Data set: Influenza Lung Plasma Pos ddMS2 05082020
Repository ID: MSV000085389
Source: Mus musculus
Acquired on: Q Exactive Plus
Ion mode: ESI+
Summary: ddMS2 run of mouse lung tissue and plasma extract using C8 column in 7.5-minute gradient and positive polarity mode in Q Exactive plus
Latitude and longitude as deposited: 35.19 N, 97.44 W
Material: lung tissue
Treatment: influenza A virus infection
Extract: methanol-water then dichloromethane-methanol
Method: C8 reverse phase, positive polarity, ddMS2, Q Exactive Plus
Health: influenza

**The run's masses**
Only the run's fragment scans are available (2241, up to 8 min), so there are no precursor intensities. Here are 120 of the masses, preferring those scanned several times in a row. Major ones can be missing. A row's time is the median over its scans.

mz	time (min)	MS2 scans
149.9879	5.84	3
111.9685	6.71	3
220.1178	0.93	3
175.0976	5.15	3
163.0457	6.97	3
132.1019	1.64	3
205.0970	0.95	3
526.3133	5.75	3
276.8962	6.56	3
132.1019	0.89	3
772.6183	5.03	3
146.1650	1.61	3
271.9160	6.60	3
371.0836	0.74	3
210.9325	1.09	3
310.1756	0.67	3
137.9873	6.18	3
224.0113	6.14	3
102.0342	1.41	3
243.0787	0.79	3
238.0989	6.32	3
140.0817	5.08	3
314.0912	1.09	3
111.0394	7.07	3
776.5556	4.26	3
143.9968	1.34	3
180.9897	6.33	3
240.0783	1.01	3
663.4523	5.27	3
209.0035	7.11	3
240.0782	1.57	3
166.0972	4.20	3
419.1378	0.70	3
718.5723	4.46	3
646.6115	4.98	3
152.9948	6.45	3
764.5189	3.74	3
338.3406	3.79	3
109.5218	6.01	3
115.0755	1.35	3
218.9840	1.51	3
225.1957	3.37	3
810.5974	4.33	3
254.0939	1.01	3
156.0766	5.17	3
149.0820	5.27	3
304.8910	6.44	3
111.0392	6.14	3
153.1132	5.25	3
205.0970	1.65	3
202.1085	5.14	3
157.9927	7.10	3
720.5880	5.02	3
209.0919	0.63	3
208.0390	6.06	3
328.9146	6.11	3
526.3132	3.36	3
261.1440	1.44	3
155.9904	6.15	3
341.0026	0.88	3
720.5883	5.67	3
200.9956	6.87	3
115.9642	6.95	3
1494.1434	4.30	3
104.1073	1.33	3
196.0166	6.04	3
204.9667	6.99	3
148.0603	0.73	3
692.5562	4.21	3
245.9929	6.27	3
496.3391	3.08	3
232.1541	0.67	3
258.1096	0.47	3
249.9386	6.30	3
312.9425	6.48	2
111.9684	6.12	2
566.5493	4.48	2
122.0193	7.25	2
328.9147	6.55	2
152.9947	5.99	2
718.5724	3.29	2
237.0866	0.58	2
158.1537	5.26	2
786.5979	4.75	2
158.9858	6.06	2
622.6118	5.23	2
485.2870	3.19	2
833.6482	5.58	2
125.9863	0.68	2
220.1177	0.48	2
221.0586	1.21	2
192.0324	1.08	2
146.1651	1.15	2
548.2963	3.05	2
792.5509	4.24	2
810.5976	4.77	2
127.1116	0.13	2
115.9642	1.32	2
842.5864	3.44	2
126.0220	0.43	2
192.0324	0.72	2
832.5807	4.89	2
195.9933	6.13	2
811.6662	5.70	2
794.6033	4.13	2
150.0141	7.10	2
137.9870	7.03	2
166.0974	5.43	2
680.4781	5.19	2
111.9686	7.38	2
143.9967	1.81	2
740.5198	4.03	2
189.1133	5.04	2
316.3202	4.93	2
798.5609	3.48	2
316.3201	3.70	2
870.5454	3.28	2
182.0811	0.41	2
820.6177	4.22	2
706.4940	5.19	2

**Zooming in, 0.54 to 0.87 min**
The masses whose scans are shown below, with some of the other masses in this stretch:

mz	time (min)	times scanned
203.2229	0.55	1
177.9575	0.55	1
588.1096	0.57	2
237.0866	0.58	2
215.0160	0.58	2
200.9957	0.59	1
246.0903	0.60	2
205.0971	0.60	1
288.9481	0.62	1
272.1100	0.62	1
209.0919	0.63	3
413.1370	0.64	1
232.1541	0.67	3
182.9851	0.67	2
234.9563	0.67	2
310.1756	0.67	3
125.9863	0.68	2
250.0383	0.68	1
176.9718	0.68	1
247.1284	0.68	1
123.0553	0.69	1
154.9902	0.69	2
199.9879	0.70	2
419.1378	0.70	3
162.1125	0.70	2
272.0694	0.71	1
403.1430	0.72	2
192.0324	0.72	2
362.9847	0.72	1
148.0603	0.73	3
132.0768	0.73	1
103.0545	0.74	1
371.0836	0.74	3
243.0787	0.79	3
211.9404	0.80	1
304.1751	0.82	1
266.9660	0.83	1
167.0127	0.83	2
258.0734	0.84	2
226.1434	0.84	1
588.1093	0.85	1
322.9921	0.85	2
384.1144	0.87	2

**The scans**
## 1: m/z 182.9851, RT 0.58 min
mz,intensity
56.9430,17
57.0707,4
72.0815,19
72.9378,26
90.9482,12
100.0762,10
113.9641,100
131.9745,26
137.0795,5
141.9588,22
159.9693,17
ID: Likely inorganic or metal-containing ion. Confidence 0.80.

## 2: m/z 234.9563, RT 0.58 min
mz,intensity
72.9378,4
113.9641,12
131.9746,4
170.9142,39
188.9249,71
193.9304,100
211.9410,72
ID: Likely inorganic or metal-containing ion. Confidence 0.80.

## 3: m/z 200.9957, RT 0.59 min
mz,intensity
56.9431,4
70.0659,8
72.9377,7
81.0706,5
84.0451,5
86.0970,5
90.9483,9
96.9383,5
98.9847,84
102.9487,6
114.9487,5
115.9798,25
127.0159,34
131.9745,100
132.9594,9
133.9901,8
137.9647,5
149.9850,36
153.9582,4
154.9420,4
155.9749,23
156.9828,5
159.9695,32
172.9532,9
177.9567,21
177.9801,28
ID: Likely inorganic or metal-containing ion. Confidence 0.80.

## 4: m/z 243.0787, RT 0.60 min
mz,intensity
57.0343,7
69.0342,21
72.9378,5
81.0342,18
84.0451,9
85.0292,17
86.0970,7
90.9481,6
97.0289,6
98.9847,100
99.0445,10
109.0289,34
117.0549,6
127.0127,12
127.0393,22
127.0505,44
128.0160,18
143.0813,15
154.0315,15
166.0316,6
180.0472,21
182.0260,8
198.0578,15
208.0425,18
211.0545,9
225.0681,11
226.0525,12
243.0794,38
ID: Reads as iron adduct ion (FeC9H19N2O2+). A better scan would help confirm this. Confidence 0.84.

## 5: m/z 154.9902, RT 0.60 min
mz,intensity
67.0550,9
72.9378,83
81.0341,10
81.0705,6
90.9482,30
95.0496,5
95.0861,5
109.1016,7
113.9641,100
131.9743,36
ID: Likely inorganic or metal-containing ion. Confidence 0.80.

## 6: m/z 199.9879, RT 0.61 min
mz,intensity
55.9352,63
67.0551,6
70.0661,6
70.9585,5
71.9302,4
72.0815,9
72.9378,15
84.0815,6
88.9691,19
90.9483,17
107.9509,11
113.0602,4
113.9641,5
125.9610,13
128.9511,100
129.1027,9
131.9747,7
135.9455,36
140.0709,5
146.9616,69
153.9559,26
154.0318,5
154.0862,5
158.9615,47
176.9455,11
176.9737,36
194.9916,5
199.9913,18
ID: Likely inorganic or metal-containing ion. Confidence 0.80.

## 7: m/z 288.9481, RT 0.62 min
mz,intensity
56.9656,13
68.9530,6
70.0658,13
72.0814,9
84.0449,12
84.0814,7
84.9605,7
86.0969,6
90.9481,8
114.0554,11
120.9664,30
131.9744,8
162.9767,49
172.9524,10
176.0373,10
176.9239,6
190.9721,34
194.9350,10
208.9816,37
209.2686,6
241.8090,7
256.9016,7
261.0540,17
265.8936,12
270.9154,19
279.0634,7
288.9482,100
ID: Losses from the precursor: H3PO4 to 190.9721. By mass alone: 86.0969 C5H12N+, 84.0814 C5H10N+, 84.0449 C4H6NO+, 72.0814 C4H10N+, 70.0658 C4H8N+. Possible markers: 84.0449 (glutamate or glutamine fragment), 70.0658 (proline immonium). No formula scored well. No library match.

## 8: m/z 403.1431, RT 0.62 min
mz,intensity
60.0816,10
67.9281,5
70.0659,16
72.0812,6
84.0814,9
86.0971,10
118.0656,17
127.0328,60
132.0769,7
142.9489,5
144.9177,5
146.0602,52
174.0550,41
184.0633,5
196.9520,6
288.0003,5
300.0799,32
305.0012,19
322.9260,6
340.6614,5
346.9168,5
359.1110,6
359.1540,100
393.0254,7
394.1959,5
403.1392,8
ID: Ranked ion formulas (unconfirmed): C19H23N4O4S+ 0.52. The first would be C19H22N4O4S as [M+H]+. If C19H23N4O4S+: fragment formulas: 359.1540 C18H23N4O2S+, 300.0799 C15H14N3O2S+, 174.0550 C10H8NO2+, 146.0602 C9H8NO+, 132.0769 C4H10N3O2+, 127.0328 C5H7N2S+, 118.0656 C8H8N+, 86.0971 C5H12N+, 84.0814 C5H10N+, 72.0812 C4H10N+, 70.0659 C4H8N+, 60.0816 C3H10N+. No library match.

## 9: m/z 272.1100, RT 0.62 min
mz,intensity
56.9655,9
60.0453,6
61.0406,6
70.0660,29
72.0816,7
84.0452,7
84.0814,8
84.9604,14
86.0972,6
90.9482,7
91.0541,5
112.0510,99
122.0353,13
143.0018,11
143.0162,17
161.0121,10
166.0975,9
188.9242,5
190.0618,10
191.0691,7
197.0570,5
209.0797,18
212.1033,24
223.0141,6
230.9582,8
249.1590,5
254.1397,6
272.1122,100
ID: Tentative composition C10H19NNaO6+. This ion alone may not settle the call.

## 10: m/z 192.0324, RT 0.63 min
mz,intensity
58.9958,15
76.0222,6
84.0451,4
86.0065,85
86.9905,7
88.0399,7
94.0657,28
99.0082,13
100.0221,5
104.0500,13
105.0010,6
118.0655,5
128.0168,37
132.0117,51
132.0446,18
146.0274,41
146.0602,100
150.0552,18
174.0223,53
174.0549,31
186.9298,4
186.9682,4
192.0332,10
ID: C6H10NO4S+; most likely C6H9NO4S as [M+H]+. No structure assigned. Confidence 0.92. Class: Carboxylic acids and derivatives.
Annotated peaks:
  m/z 192.0332 precursor
  m/z 174.0223 C6H8NO3S+ loss of H2O
  m/z 146.0274 C5H8NO2S+ loss of CH2O2
  m/z 132.0117 C4H6NO2S+ loss of C2H4O2
  m/z 128.0168 C5H6NOS+ loss of CH2O2 + H2O
  m/z 105.0010 C3H5O2S+ loss of C3H5NO2
  m/z 100.0221 C4H6NS+ loss of C2H4O4
  m/z 99.0082 C4H3O3+ loss of C2H7NOS
  m/z 94.0657 C6H8N+ loss of H2O4S
  m/z 88.0399 C3H6NO2+
  m/z 86.9905 C3H3OS+
  m/z 86.0065 C3H4NS+
  m/z 84.0451 C4H6NO+
  m/z 76.0222 C2H6NS+
  m/z 58.9958 C2H3S+
Chance of each structure for C6H9NO4S [M+H]+:
  0.19 2-(carboxymethyl)-1,3-thiazolidine-4-carboxylic acid, O=C(O)CC1NC(C(=O)O)CS1
  0.03 2-methyl-1,3-thiazolidine-2,4-dicarboxylic acid, CC1(C(=O)O)NC(C(=O)O)CS1
  0.78 not listed

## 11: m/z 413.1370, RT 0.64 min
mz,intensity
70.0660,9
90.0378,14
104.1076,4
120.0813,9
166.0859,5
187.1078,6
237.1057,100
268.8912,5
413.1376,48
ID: C18H25N2O7S+; most likely C18H24N2O7S as [M+H]+. No structure assigned. Confidence 0.74. Class: Organooxygen compounds.
Annotated peaks:
  m/z 413.1376 precursor
  m/z 237.1057 C12H17N2OS+
  m/z 187.1078 C8H15N2O3+
  m/z 120.0813 C8H10N+
  m/z 104.1076 C5H14NO+
  m/z 90.0378 C3H8NS+
  m/z 70.0660 C4H8N+
Chance of each structure for C18H24N2O7S [M+H]+:
  0.28 Cc1cc(OC2OC(C(=O)O)C(O)C(O)C2O)cc(C)c1NC1=NCCCS1
  0.26 Cc1ccc(OC2OC(C(=O)O)C(O)C(O)C2O)c(C)c1NC1=NCCCS1
  0.46 not listed

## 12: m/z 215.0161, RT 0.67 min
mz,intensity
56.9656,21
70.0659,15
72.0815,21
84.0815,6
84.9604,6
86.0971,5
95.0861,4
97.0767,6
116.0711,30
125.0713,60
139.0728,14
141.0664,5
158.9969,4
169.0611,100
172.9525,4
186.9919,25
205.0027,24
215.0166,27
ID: No formula scored well. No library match.

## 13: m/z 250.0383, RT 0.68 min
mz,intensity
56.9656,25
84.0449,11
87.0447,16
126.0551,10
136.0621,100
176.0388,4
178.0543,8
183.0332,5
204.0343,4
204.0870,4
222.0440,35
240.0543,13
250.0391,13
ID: Tentative composition C8H12NO6S+. The call may need more than this one scan. Much of the strong signal is not assigned to this ion.

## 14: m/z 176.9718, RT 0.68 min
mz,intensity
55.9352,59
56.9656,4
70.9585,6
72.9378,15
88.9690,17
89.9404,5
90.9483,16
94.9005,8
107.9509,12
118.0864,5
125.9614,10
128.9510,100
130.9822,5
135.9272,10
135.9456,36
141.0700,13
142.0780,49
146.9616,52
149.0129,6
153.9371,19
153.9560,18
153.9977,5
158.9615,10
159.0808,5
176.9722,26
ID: Likely inorganic or metal-containing ion. Confidence 0.80.

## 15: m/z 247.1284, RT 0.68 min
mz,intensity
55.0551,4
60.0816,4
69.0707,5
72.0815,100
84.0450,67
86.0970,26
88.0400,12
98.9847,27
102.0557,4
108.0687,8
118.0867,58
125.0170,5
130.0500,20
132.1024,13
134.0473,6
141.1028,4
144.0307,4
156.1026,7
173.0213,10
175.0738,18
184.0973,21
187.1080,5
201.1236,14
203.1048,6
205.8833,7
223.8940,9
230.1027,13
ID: [M+H]+ of C10H18N2O5; best candidate, uncertain: gamma-glutamylvaline, CC(C)C(NC(=O)CCC(N)C(=O)O)C(=O)O. Confidence 0.50. Class: Carboxylic acids and derivatives.
Annotated peaks:
  m/z 230.1027 C10H16NO5+ loss of NH3
  m/z 201.1236 C9H17N2O3+ loss of CH2O2
  m/z 187.1080 C8H15N2O3+ loss of C2H4O2
  m/z 184.0973 C9H14NO3+ loss of CH5NO2
  m/z 156.1026 C8H14NO2+ loss of C2H5NO3
  m/z 144.0307 C5H6NO4+
  m/z 141.1028 C7H13N2O+
  m/z 132.1024 C6H14NO2+
  m/z 130.0500 C5H8NO3+
  m/z 118.0867 C5H12NO2+
  m/z 102.0557 C4H8NO2+
  m/z 88.0400 C3H6NO2+
  m/z 86.0970 C5H12N+
  m/z 84.0450 C4H6NO+
  m/z 72.0815 C4H10N+
  m/z 69.0707 C5H9+
  m/z 60.0816 C3H10N+
  m/z 55.0551 C4H7+
Chance of each structure for C10H18N2O5 [M+H]+:
  0.50 gamma-glutamylvaline, CC(C)C(NC(=O)CCC(N)C(=O)O)C(=O)O
  0.05 2-amino-5-[[(1S)-1-carboxybutyl]amino]-5-oxopentanoic acid, CCCC(NC(=O)CCC(N)C(=O)O)C(=O)O
  0.03 H-glu-val-oh, CC(C)C(NC(=O)C(N)CCC(=O)O)C(=O)O
  0.42 not listed

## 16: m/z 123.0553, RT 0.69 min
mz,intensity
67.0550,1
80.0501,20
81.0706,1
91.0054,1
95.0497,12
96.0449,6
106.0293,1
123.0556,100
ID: Tentatively Nicotinamide, NC(=O)c1cccnc1 or a related isomer (C6H6N2O, [M+H]+). Confidence 0.67. Class: Pyridines and derivatives.
Annotated peaks:
  m/z 123.0556 precursor
  m/z 106.0293 C6H4NO+ loss of NH3
  m/z 96.0449 C5H6NO+ loss of HCN
  m/z 80.0501 C5H6N+ loss of HNCO
  m/z 67.0550 C5H7+ loss of CN2O
Chance of each structure for C6H6N2O [M+H]+:
  0.48 Nicotinamide, NC(=O)c1cccnc1
  0.52 not listed

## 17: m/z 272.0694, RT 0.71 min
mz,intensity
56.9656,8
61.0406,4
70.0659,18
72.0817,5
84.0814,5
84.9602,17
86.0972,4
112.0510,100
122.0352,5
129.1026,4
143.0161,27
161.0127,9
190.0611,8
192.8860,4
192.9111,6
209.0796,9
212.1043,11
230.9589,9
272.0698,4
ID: Ranked ion formulas (unconfirmed): C10H14N3O4S+ 0.56. The first would be C10H13N3O4S as [M+H]+. If C10H14N3O4S+: peaks explained: 212.1043 C9H14N3O3+, 190.0611 C9H8N3O2+, 143.0161 C6H7O2S+, 122.0352 C5H4N3O+, 112.0510 C4H6N3O+, 84.0814 C5H10N+, 72.0817 C4H10N+, 70.0659 C4H8N+. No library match.

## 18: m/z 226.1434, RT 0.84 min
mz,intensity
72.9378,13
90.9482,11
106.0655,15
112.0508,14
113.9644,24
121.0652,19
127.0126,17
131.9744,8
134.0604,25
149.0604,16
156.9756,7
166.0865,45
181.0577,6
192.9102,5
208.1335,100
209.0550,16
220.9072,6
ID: C12H20NO3+; most likely C12H19NO3 as [M+H]+. No structure assigned. Confidence 0.97.
Annotated peaks:
  m/z 208.1335 C12H18NO2+ loss of H2O
  m/z 166.0865 C9H12NO2+ loss of C3H8O
  m/z 149.0604 C9H9O2+
  m/z 121.0652 C8H9O+
  m/z 106.0655 C7H8N+
Chance of each structure for C12H19NO3 [M+H]+:
  0.40 Metiprenaline, COc1cc(C(O)CNC(C)C)ccc1O
  0.60 not listed

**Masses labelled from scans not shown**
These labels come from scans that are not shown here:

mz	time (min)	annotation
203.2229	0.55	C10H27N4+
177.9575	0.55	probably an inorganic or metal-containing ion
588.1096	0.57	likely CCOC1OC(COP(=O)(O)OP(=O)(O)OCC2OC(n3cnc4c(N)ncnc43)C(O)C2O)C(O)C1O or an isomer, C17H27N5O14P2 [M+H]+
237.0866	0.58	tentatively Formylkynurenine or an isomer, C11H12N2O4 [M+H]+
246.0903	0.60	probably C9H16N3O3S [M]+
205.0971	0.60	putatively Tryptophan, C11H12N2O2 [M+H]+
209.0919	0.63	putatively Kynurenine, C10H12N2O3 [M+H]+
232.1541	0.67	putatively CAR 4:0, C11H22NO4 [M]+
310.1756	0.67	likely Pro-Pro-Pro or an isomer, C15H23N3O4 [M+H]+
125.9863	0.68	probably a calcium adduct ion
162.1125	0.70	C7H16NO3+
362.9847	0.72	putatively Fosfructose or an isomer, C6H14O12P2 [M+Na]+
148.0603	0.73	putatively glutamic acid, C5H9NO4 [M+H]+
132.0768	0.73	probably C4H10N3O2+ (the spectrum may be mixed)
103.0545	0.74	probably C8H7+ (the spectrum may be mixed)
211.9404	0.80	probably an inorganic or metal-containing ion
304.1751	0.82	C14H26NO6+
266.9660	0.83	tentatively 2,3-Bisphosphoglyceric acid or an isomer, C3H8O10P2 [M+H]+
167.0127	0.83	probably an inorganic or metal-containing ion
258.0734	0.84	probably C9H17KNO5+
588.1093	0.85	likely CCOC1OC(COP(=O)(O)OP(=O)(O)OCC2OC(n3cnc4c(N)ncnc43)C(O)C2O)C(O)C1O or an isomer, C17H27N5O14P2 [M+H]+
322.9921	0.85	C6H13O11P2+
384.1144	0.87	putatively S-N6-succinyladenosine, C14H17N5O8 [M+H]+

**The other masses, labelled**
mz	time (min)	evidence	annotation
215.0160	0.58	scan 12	unlabelled
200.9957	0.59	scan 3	probably an inorganic or metal-containing ion
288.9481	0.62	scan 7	unlabelled
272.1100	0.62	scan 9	tentatively C10H19NNaO6+
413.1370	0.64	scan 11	probably C18H24N2O7S [M+H]+
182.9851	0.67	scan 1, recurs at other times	probably an inorganic or metal-containing ion (perhaps background, or a peak's tail)
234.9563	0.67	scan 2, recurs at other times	probably an inorganic or metal-containing ion (perhaps background, or a peak's tail)
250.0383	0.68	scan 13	tentatively C8H12NO6S+ (the spectrum may be mixed)
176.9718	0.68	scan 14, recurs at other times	probably an inorganic or metal-containing ion (perhaps background, or a peak's tail)
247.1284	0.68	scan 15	tentatively gamma-glutamylvaline, C10H18N2O5 [M+H]+
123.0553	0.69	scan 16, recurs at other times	tentatively Nicotinamide or an isomer, C6H6N2O [M+H]+ (perhaps background, or a peak's tail)
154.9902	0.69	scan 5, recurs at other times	probably an inorganic or metal-containing ion (perhaps background, or a peak's tail)
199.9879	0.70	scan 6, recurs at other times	probably an inorganic or metal-containing ion (perhaps background, or a peak's tail)
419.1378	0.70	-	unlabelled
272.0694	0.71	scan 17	unlabelled
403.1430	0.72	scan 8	unlabelled
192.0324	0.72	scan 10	probably C6H9NO4S [M+H]+
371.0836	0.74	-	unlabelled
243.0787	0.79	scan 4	probably an iron adduct ion
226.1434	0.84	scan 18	probably C12H19NO3 [M+H]+